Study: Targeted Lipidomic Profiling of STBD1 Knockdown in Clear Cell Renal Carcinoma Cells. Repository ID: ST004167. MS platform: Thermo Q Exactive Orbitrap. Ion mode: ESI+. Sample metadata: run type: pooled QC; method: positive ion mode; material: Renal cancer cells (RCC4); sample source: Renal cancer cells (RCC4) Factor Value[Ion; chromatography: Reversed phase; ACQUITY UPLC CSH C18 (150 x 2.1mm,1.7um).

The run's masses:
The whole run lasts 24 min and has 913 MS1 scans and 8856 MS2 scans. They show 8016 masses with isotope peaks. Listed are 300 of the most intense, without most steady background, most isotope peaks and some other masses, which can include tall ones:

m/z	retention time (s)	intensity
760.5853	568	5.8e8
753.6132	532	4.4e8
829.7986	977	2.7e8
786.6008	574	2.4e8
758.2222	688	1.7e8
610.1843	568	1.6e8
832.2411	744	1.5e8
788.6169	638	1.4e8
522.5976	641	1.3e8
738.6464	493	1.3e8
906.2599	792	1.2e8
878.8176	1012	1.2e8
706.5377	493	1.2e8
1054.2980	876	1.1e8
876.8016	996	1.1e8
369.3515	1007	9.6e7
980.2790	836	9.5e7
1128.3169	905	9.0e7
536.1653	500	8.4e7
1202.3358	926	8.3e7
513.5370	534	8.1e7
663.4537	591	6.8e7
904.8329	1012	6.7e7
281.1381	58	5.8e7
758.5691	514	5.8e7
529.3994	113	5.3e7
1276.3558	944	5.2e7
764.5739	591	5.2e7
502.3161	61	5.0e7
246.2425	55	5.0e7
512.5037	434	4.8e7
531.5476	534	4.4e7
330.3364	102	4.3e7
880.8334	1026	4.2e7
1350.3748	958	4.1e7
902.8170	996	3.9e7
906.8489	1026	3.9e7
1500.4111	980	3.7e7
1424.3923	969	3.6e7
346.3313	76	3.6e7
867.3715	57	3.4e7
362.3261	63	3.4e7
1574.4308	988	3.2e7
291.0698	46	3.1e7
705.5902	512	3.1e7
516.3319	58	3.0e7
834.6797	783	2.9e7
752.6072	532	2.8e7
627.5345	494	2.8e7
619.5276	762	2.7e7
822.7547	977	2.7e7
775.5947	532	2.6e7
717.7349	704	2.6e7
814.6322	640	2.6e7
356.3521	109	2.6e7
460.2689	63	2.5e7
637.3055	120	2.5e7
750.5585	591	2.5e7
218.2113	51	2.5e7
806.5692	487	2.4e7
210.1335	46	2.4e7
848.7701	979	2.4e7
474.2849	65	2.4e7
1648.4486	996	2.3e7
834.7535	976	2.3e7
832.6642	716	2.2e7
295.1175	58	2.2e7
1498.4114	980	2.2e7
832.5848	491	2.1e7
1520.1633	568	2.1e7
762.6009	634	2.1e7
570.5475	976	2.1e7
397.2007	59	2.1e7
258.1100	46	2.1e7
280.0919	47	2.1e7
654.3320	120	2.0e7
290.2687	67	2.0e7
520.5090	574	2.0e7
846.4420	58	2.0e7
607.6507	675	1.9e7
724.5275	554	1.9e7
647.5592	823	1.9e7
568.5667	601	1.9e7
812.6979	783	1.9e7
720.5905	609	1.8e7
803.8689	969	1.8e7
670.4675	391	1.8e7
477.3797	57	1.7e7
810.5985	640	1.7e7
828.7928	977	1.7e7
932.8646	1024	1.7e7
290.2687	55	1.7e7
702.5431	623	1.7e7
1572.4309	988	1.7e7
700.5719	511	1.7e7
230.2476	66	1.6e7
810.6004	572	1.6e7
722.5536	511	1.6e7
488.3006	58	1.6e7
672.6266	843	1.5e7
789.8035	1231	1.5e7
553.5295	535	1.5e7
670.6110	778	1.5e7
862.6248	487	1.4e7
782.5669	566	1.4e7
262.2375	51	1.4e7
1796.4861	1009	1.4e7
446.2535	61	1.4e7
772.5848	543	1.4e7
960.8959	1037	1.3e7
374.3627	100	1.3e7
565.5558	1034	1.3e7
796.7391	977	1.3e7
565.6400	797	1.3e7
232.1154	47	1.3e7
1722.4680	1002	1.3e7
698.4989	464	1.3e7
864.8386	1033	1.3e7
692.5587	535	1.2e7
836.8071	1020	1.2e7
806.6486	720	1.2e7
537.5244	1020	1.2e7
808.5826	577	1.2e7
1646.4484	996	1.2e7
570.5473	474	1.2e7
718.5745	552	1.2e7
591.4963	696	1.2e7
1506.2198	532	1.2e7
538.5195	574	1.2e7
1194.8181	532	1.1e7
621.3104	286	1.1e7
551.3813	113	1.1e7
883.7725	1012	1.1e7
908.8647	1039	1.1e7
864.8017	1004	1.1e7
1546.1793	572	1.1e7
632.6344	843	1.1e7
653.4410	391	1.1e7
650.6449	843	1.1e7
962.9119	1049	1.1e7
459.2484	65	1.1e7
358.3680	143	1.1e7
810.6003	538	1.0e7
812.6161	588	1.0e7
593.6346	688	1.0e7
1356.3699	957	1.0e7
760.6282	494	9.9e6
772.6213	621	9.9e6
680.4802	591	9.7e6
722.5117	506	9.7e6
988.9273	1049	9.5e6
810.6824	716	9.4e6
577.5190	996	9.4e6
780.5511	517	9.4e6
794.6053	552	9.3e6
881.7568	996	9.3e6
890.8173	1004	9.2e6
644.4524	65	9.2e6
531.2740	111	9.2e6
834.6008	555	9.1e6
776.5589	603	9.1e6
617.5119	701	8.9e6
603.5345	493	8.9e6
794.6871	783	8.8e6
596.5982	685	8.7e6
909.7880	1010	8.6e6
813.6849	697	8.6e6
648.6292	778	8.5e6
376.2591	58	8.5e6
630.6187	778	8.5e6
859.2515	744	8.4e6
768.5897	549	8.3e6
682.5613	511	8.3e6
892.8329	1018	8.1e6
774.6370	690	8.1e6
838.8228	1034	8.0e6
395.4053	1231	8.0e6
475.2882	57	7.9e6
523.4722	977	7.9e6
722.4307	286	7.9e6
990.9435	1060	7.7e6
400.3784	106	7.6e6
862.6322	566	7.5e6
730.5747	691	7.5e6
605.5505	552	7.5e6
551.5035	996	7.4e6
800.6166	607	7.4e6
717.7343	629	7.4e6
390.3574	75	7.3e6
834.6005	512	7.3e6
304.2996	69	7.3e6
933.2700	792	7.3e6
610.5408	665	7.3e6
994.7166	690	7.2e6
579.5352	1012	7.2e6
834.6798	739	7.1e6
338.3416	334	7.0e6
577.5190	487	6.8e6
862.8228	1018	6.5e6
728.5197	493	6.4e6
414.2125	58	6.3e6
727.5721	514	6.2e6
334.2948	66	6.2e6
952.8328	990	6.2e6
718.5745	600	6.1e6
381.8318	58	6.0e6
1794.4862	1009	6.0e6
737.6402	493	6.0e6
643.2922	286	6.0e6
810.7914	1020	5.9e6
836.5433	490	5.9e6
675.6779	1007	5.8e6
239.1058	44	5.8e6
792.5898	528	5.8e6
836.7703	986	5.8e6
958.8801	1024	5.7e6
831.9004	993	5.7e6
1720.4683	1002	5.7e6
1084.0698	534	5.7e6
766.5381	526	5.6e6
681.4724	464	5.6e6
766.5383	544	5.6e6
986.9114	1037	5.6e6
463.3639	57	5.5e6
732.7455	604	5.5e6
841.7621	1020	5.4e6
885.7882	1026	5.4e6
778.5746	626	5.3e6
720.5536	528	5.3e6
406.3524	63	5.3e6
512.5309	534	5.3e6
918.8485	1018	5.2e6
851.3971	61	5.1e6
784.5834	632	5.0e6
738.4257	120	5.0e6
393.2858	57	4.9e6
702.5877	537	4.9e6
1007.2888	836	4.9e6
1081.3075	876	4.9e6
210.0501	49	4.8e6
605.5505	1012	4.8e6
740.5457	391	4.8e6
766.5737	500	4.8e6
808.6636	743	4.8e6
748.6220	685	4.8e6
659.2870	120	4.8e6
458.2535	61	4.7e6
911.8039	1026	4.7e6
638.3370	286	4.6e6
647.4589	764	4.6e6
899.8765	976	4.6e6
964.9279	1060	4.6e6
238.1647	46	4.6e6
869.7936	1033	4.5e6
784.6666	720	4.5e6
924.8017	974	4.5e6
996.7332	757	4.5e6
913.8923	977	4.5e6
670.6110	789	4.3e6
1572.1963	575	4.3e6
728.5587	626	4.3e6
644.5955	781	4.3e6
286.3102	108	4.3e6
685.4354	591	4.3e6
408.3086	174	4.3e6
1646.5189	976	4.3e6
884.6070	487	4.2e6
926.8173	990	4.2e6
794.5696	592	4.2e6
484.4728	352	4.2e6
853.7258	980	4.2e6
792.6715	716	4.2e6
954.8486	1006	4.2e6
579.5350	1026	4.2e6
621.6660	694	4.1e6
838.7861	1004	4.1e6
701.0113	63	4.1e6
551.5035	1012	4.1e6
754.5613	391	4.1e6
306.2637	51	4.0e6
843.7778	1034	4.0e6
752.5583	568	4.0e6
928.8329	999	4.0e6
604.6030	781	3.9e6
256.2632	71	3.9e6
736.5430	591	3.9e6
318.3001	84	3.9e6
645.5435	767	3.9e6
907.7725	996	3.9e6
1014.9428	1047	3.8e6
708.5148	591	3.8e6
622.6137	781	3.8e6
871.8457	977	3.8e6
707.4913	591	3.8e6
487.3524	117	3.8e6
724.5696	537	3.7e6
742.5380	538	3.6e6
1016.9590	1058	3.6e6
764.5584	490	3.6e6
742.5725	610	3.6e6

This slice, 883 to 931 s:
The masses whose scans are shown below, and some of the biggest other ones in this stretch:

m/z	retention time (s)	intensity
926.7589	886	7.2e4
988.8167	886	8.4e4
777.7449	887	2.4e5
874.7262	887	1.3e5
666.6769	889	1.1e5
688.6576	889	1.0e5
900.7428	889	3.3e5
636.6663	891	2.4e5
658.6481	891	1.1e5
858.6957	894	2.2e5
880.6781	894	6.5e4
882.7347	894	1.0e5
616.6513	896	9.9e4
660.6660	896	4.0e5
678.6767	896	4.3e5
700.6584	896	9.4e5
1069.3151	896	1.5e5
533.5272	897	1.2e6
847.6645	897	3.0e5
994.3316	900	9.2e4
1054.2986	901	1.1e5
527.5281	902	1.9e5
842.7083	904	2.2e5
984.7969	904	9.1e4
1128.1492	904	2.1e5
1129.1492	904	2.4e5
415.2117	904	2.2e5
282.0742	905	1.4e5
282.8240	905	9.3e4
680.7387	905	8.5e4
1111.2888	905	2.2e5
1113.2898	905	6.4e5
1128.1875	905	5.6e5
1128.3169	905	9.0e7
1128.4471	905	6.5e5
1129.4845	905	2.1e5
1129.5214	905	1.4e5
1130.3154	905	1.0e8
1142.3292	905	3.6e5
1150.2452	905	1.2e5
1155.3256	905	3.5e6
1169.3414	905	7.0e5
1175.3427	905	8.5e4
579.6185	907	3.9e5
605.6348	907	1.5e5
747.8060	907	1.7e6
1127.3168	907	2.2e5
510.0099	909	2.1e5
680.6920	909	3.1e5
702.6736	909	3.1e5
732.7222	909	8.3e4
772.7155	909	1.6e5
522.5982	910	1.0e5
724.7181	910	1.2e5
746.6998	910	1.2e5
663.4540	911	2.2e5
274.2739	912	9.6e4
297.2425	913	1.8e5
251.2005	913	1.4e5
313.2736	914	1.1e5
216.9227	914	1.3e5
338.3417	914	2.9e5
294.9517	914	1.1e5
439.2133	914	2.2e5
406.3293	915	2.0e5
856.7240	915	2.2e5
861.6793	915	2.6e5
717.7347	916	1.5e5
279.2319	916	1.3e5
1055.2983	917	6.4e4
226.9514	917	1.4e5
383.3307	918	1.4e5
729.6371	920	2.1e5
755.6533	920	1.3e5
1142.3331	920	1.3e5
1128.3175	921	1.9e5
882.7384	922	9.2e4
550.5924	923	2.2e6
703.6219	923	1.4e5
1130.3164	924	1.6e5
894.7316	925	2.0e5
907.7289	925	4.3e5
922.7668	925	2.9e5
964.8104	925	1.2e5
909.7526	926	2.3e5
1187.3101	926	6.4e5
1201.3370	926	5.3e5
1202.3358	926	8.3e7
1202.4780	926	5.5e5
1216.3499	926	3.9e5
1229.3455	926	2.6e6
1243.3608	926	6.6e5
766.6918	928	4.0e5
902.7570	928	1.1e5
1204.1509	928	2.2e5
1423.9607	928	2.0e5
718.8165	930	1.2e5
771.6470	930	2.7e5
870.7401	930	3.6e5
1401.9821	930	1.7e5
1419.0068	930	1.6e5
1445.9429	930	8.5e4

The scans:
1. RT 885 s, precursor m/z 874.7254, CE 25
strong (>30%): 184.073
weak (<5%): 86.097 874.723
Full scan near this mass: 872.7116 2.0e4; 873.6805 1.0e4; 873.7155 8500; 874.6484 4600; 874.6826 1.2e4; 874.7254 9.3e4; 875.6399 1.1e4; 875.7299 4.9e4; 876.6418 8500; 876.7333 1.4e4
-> Lipid: PC 42:0 (C50H100NO8P, [M+H]+). Sum composition; the individual chains are not resolved.
Assigned peaks:
  184.073 = C5H15NO4P+
  874.723 = C50H101NO8P+ (precursor)

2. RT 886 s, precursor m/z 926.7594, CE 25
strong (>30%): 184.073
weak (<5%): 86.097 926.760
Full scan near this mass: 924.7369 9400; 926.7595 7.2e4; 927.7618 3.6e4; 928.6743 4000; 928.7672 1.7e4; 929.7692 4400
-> [M+H]+ of PC 46:2, C54H104NO8P (rule-based lipid annotation).
Assigned peaks:
  86.097 = C5H12N+
  184.073 = C5H15NO4P+
  926.760 = C54H105NO8P+ (precursor)

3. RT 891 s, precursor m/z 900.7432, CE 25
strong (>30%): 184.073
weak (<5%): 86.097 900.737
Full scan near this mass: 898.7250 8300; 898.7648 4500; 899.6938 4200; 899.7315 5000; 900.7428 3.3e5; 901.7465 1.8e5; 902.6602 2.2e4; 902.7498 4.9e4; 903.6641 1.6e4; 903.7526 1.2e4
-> Likely formula C52H102NO8P ([M+H]+, ion C52H103NO8P+). Likely class: Glycerophospholipids.
Assigned peaks:
  86.097 = C5H12N+
  184.073 = C5H15NO4P+
  900.737 = C52H103NO8P+ (precursor)

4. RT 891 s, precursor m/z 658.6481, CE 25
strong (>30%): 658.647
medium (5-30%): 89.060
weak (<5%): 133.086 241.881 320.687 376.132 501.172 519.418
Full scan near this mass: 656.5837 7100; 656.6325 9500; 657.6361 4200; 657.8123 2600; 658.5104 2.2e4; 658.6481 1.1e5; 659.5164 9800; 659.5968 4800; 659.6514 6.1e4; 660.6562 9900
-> Likely formula C42H85NO2 ([M+Na]+, ion C42H85NNaO2+). This ion alone may not settle the call.

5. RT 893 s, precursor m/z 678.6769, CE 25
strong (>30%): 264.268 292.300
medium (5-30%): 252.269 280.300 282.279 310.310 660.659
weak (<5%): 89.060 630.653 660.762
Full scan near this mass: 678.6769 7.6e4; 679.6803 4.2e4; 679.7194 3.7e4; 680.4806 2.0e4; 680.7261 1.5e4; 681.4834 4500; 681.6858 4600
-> Lipid: Cer 44:1;O2 (C44H87NO3, [M+H]+).

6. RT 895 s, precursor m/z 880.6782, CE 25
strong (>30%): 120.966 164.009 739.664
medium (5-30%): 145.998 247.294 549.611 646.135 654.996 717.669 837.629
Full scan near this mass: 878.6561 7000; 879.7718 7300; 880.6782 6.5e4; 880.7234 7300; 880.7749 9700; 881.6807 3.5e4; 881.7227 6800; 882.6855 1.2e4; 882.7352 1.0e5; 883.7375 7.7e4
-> [M+Na]+ of PE 44:1, C49H96NO8P. This ion alone may not settle the call.
Assigned peaks:
  145.998 = C2H6NNaO3P+
  164.009 = C2H8NNaO4P+

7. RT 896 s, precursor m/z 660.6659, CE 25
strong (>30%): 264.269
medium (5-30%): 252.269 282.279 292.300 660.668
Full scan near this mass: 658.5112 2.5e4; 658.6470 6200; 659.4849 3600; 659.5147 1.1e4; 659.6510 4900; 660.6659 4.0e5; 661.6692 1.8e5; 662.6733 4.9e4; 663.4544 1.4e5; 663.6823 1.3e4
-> Appears at about the same time as scan 5, and together they fit one molecule, C44H87NO3, as [M+H]+ there and [M+H-H2O]+ here. Lipid: Cer 18:1;O2/26:0 (C44H87NO3, [M+H-H2O]+). Double-bond positions are not determined.

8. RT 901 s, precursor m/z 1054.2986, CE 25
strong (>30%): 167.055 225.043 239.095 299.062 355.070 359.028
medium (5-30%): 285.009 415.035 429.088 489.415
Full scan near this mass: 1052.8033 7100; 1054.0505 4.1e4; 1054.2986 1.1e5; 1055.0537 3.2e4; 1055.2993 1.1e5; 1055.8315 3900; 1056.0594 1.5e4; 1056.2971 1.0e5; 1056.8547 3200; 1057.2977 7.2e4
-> Reads as siloxane background ion.

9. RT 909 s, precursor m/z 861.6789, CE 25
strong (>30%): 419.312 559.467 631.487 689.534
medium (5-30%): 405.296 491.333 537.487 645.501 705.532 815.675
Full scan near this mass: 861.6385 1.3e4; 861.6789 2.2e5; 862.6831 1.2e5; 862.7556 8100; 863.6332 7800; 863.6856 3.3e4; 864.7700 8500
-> Losses from the precursor: CH2O2 to 815.675.

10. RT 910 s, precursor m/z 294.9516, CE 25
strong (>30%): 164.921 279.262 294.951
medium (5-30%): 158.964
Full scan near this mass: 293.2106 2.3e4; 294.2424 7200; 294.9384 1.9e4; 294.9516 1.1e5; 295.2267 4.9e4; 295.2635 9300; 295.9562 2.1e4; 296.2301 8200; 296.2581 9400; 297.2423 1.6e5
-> Reads as inorganic or metal-containing ion. This scan alone may not settle the call.

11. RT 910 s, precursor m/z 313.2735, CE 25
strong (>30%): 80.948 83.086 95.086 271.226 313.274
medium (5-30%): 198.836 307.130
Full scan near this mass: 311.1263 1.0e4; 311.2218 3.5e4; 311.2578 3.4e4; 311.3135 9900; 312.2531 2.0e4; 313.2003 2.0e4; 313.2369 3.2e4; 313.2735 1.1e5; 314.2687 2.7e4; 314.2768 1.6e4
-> Ion formula probably C19H37O3+.

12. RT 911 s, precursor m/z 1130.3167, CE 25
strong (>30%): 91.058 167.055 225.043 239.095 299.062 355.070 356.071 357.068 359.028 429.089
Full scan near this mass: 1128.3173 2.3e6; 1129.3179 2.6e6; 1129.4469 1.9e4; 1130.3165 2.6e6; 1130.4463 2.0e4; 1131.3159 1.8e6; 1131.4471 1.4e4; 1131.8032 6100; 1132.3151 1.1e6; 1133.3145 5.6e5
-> Reads as siloxane background ion.

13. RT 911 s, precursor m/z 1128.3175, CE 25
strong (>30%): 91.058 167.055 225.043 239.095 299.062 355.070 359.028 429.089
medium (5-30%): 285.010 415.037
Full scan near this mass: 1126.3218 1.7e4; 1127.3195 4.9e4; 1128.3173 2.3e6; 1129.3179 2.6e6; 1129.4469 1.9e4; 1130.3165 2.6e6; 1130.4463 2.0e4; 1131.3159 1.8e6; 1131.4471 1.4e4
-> Reads as siloxane background ion.

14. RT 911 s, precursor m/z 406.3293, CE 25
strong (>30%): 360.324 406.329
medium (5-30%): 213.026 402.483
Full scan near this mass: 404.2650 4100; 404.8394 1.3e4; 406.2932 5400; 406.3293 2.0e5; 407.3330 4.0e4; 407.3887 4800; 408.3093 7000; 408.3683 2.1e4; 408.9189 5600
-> Ion formula probably C23H45NNaO3+.

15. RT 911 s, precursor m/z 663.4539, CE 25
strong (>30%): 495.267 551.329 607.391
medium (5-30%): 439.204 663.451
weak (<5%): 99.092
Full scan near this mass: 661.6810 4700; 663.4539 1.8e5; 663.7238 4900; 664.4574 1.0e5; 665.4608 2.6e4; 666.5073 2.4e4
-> Likely Tris(2,4-di-tert-butylphenyl)phosphate, CC(C)(C)c1ccc(OP(=O)(Oc2ccc(C(C)(C)C)cc2C(C)(C)C)Oc2ccc(C(C)(C)C)cc2C(C)(C)C)c(C(C)(C)C)c1 (C42H63O4P, [M+H]+). Likely class: Organic phosphoric acids and derivatives.
Possible structures for C42H63O4P [M+H]+ (probability):
  Tris(2,4-di-tert-butylphenyl)phosphate, CC(C)(C)c1ccc(OP(=O)(Oc2ccc(C(C)(C)C)cc2C(C)(C)C)Oc2ccc(C(C)(C)C)cc2C(C)(C)C)c(C(C)(C)C)c1: 0.80
  tris(3,5-ditert-butylphenyl) phosphate, CC(C)(C)c1cc(OP(=O)(Oc2cc(C(C)(C)C)cc(C(C)(C)C)c2)Oc2cc(C(C)(C)C)cc(C(C)(C)C)c2)cc(C(C)(C)C)c1: 0.04
  other: 0.16
Assigned peaks:
  439.204 = C26H32O4P+
  495.267 = C30H40O4P+
  663.451 = C42H64O4P+ (precursor)

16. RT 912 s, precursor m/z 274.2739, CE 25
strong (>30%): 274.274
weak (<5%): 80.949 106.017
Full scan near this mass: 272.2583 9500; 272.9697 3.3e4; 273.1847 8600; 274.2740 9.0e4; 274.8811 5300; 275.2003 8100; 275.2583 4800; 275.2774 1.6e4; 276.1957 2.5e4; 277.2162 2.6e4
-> Ion formula probably C16H36NO2+. This scan alone may not settle the call.

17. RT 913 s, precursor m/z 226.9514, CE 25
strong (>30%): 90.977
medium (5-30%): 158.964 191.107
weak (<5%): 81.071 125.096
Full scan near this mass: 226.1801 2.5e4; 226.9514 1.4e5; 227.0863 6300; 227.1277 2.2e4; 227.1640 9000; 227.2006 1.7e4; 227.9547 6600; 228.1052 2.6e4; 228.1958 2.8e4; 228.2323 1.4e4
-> Reads as salt cluster ion.

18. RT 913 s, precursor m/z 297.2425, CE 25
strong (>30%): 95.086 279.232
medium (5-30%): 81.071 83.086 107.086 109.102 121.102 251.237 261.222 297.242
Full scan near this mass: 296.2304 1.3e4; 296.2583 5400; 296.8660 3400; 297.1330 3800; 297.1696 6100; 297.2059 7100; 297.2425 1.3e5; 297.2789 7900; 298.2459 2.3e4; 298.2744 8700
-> The ion is C18H33O3+.
Assigned peaks:
  81.071 = C6H9+
  83.086 = C6H11+
  95.086 = C7H11+
  107.086 = C8H11+
  109.102 = C8H13+
  121.102 = C9H13+
  261.222 = C18H29O+
  297.242 = C18H33O3+ (precursor)

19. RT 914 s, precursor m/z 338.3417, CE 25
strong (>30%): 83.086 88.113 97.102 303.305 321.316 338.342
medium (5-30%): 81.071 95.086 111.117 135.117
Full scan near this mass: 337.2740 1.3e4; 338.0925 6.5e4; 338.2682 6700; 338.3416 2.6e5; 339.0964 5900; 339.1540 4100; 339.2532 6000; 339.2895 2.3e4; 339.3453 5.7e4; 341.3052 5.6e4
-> Likely formula C22H43NO ([M+H]+, ion C22H44NO+). Likely class: Fatty Acyls.
Assigned peaks:
  81.071 = C6H9+
  83.086 = C6H11+
  88.113 = C5H14N+
  95.086 = C7H11+
  97.102 = C7H13+
  111.117 = C8H15+
  135.117 = C10H15+
  303.305 = C22H39+
  321.316 = C22H41O+
  338.342 = C22H44NO+ (precursor)

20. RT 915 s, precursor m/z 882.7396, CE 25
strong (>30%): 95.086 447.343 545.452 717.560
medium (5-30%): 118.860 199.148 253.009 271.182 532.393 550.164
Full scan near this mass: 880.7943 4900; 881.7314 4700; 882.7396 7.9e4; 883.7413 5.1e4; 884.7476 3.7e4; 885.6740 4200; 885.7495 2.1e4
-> Fragments with one fitting formula: 95.086 C7H11+.

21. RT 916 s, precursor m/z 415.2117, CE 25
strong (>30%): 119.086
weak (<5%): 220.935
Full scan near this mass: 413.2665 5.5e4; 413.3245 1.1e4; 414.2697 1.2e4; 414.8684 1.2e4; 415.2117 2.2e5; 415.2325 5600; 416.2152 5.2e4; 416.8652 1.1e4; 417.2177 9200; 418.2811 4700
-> Ion formula probably C24H31O6+.
Possible structures for C24H30O6 [M+H]+ (probability):
  Dimethyldibenzylidene sorbitol, Cc1ccc(C2OC3COC(c4ccc(C)c(C)c4)OC3C(C(O)CO)O2)cc1C: 0.27
  CCc1ccc(C2OC3COC(c4ccc(CC)cc4)OC3C(C(O)CO)O2)cc1: 0.05
  other: 0.68
Assigned peaks:
  119.086 = C9H11+

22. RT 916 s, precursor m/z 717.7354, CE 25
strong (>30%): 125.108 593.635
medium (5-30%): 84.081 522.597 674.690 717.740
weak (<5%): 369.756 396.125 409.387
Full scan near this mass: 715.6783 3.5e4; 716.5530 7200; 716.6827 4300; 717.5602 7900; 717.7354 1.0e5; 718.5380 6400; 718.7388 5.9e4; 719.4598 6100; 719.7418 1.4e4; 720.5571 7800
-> Candidate ion formulas, none certain: C46H93N4O+ 0.13. Fragments with one fitting formula: 125.108 C7H13N2+, 84.081 C5H10N+.

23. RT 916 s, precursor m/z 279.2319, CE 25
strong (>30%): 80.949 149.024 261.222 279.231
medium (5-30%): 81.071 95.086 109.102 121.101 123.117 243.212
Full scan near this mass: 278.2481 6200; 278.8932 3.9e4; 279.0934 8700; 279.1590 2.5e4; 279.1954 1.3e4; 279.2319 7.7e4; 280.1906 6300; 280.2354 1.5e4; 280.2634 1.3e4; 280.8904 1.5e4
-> Losses from the precursor: H2O to 261.222. Fragments with one fitting formula: 123.117 C9H15+, 121.101 C9H13+, 109.102 C8H13+, 95.086 C7H11+, 81.071 C6H9+. The spectrum may be mixed.

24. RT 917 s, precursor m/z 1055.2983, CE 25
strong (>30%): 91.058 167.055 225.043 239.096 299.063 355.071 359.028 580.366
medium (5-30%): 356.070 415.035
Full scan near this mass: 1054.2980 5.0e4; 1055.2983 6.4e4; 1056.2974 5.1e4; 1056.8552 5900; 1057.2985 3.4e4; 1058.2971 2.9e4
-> Reads as siloxane background ion.

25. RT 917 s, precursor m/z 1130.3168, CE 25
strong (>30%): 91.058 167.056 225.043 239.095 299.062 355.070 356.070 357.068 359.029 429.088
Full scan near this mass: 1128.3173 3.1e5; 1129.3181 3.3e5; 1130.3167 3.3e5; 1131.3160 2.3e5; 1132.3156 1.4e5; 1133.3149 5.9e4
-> Reads as siloxane background ion.

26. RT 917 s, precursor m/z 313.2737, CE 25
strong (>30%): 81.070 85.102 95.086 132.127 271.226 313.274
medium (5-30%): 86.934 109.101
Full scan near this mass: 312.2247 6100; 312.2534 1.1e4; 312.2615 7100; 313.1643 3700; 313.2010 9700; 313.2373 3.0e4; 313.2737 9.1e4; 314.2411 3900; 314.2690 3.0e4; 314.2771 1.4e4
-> The ion is C19H37O3+.
Assigned peaks:
  81.070 = C6H9+
  85.102 = C6H13+
  95.086 = C7H11+
  109.101 = C8H13+
  313.274 = C19H37O3+ (precursor)

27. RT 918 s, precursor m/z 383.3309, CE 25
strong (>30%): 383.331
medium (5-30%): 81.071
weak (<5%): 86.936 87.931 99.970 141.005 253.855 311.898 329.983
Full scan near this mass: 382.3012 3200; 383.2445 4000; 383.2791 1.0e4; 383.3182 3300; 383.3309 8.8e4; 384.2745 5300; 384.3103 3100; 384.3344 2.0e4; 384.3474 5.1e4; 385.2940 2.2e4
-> Ion formula probably C27H43O+. This scan alone may not settle the call.

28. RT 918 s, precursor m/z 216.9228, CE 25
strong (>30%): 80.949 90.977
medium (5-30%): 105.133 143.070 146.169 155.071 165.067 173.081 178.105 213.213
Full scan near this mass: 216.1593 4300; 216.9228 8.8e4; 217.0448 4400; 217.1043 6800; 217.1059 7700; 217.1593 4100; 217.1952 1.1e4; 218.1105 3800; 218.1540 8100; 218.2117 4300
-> Probably not a sample metabolite as such: salt cluster ion, C2H2O4ClNa4+.

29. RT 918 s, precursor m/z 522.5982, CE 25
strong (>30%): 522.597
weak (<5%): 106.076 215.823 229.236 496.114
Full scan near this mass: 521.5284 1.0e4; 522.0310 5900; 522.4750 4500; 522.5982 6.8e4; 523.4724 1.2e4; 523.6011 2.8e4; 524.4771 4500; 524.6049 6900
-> Ion formula probably C36H76N+.

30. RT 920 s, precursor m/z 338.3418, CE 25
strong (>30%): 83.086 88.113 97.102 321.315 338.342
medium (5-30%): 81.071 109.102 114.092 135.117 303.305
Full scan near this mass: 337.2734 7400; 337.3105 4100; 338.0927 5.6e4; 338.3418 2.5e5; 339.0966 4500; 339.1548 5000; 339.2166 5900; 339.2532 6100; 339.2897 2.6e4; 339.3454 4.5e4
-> Likely formula C22H43NO ([M+H]+, ion C22H44NO+). Likely class: Fatty Acyls.
Assigned peaks:
  81.071 = C6H9+
  83.086 = C6H11+
  88.113 = C5H14N+
  97.102 = C7H13+
  109.102 = C8H13+
  114.092 = C6H12NO+
  135.117 = C10H15+
  338.342 = C22H44NO+ (precursor)

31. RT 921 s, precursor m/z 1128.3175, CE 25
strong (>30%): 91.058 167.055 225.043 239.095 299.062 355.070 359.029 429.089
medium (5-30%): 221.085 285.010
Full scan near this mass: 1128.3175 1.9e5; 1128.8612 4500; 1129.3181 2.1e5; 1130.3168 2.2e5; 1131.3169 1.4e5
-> Reads as siloxane background ion.

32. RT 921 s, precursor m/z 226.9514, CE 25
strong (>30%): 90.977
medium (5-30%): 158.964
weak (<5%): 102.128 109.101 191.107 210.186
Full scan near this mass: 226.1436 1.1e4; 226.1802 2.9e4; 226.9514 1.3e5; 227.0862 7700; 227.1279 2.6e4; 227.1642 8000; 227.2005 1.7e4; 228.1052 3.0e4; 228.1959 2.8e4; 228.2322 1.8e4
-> Reads as salt cluster ion.

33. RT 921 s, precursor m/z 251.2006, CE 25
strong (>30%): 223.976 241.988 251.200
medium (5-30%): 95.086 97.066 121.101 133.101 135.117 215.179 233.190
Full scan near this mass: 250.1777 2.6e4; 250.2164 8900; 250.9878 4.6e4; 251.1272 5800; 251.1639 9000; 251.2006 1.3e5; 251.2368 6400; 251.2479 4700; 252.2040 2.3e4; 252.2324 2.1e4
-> The ion is C16H27O2+.

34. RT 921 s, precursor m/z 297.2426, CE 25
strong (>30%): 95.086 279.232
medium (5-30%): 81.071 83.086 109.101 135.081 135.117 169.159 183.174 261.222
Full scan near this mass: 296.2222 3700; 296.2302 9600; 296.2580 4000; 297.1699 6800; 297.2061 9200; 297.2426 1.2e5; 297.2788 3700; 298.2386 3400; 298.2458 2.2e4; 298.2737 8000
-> The ion is C18H33O3+.
Assigned peaks:
  81.071 = C6H9+
  83.086 = C6H11+
  95.086 = C7H11+
  109.101 = C8H13+
  135.081 = C9H11O+
  135.117 = C10H15+
  169.159 = C11H21O+
  261.222 = C18H29O+

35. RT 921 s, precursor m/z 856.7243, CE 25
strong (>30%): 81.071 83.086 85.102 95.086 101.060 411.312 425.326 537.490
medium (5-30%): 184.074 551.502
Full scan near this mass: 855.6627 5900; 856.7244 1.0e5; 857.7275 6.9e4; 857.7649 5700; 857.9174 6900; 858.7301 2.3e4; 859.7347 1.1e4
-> Fragments with one fitting formula: 101.060 C5H9O2+, 95.086 C7H11+, 85.102 C6H13+, 83.086 C6H11+, 81.071 C6H9+.

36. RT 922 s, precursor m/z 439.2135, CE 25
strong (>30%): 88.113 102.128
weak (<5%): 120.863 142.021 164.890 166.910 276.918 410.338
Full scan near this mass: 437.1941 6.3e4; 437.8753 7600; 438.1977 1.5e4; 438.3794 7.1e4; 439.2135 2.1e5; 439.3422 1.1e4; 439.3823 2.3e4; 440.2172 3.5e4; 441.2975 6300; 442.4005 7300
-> Candidate ion formulas, none certain: C27H27N4O2+ 0.16. Fragments with one fitting formula: 102.128 C6H16N+, 88.113 C5H14N+.

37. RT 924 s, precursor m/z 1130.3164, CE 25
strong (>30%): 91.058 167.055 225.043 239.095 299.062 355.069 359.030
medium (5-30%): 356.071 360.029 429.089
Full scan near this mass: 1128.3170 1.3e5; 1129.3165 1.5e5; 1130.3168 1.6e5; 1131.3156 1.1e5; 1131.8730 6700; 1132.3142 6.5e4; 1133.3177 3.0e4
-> Reads as siloxane background ion.

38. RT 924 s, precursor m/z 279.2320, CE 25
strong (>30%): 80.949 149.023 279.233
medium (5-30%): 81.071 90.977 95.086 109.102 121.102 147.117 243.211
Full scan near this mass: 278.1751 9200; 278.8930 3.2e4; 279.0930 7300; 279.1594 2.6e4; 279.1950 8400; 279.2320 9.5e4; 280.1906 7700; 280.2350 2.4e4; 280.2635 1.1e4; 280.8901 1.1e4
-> The ion is C18H31O2+.

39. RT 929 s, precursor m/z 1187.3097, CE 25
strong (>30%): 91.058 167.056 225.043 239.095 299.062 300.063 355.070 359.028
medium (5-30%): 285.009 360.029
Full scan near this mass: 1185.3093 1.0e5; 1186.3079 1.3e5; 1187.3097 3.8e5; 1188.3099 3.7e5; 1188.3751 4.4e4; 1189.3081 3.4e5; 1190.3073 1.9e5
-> Reads as siloxane background ion.

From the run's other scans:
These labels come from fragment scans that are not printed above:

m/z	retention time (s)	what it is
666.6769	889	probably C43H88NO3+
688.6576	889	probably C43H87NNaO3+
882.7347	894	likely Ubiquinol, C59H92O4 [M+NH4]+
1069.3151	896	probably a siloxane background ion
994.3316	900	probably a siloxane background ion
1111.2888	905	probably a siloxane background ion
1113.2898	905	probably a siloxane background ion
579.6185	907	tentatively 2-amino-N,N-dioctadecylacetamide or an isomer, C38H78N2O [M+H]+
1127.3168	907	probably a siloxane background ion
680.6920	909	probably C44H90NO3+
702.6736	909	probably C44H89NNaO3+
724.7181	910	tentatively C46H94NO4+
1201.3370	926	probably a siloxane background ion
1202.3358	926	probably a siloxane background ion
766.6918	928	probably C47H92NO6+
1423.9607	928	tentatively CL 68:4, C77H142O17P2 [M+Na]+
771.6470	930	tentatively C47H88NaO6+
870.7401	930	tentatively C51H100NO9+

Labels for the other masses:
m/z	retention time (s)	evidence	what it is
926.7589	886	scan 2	PC 46:2, C54H104NO8P [M+H]+
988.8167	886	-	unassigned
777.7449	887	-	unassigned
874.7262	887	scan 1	PC 42:0, C50H100NO8P [M+H]+
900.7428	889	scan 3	probably C52H102NO8P [M+H]+
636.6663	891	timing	probably [M+H]+ of the molecule that gives 658.6481 (C42H85NO2)
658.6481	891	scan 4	probably C42H85NO2 [M+Na]+
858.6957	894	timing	probably [M+H]+ of the molecule that gives 880.6781 (likely PE 44:1)
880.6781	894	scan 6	likely PE 44:1, C49H96NO8P [M+Na]+
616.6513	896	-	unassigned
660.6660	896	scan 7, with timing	probably [M+H-H2O]+ of the molecule that gives 678.6767 (Cer 44:1;O2)
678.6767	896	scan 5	Cer 44:1;O2, C44H87NO3 [M+H]+
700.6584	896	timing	probably [M+Na]+ of the molecule that gives 678.6767 (Cer 44:1;O2)
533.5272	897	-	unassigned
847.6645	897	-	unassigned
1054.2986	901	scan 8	probably a siloxane background ion
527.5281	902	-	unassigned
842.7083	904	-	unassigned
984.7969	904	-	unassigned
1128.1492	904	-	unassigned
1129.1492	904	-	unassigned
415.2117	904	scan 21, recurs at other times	tentatively C24H31O6+ (perhaps background, or a peak's tail)
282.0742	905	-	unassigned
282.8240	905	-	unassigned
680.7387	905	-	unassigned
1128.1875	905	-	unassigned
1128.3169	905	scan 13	probably a siloxane background ion
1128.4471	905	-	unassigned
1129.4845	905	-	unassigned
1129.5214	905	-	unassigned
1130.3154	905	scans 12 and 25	probably a siloxane background ion
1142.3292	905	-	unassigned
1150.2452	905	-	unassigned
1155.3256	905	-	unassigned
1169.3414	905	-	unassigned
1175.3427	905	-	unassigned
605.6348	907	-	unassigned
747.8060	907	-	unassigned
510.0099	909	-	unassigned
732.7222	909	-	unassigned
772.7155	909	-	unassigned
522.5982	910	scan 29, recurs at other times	tentatively C36H76N+ (perhaps background, or a peak's tail)
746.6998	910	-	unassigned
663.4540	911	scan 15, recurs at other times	likely Tris(2,4-di-tert-butylphenyl)phosphate, C42H63O4P [M+H]+, usually a lab contaminant (perhaps background, or a peak's tail)
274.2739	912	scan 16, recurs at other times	tentatively C16H36NO2+ (perhaps background, or a peak's tail)
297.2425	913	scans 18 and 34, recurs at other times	C18H33O3+ (perhaps background, or a peak's tail)
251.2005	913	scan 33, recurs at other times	probably C16H27O2+ (perhaps background, or a peak's tail)
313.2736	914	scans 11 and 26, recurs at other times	tentatively C19H37O3+ (perhaps background, or a peak's tail)
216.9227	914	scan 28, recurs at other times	probably a salt cluster ion (perhaps background, or a peak's tail)
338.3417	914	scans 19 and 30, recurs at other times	probably C22H43NO [M+H]+ (perhaps background, or a peak's tail)
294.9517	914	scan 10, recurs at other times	probably an inorganic or metal-containing ion (perhaps background, or a peak's tail)
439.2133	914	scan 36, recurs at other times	unassigned (perhaps background, or a peak's tail)
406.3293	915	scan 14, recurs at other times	tentatively C23H45NNaO3+ (perhaps background, or a peak's tail)
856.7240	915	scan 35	unassigned
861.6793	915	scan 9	unassigned
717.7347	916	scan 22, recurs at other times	unassigned (perhaps background, or a peak's tail)
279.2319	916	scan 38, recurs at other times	probably C18H31O2+ (perhaps background, or a peak's tail)
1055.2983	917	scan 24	probably a siloxane background ion
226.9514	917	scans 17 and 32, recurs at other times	probably a salt cluster ion (perhaps background, or a peak's tail)
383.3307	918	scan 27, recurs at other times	tentatively C27H43O+ (perhaps background, or a peak's tail)
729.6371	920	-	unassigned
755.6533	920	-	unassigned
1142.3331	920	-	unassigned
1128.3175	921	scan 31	probably a siloxane background ion
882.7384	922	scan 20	unassigned
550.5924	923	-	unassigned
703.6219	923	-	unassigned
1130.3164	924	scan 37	probably a siloxane background ion
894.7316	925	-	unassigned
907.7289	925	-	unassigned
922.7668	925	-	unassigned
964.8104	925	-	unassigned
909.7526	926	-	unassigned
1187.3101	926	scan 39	probably a siloxane background ion
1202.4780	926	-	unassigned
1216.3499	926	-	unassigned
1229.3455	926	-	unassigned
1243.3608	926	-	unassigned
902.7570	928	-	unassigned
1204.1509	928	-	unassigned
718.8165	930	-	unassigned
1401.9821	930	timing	probably [M+H]+ of the molecule that gives 1423.9607 (tentatively CL 68:4)
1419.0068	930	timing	probably [M+NH4]+ of the molecule that gives 1423.9607 (tentatively CL 68:4)
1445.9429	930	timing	probably [M+2Na-H]+ of the molecule that gives 1423.9607 (tentatively CL 68:4)

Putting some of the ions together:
- At 891 s, 2 masses probably come from one molecule, C42H85NO2: 658.6481 [M+Na]+ and 636.6663 [M+H]+.
- At 894 s, 2 masses probably come from one molecule, likely PE 44:1 (C49H96NO8P): 880.6781 [M+Na]+ and 858.6957 [M+H]+.
- At 896 s, 3 masses probably come from one molecule, Cer 44:1;O2 (C44H87NO3): 678.6767 [M+H]+, 700.6584 [M+Na]+ and 660.6660 [M+H-H2O]+.
- At 928 s, 4 masses probably come from one molecule, tentatively CL 68:4 (C77H142O17P2): 1423.9607 [M+Na]+, 1401.9821 [M+H]+, 1419.0068 [M+NH4]+ and 1445.9429 [M+2Na-H]+.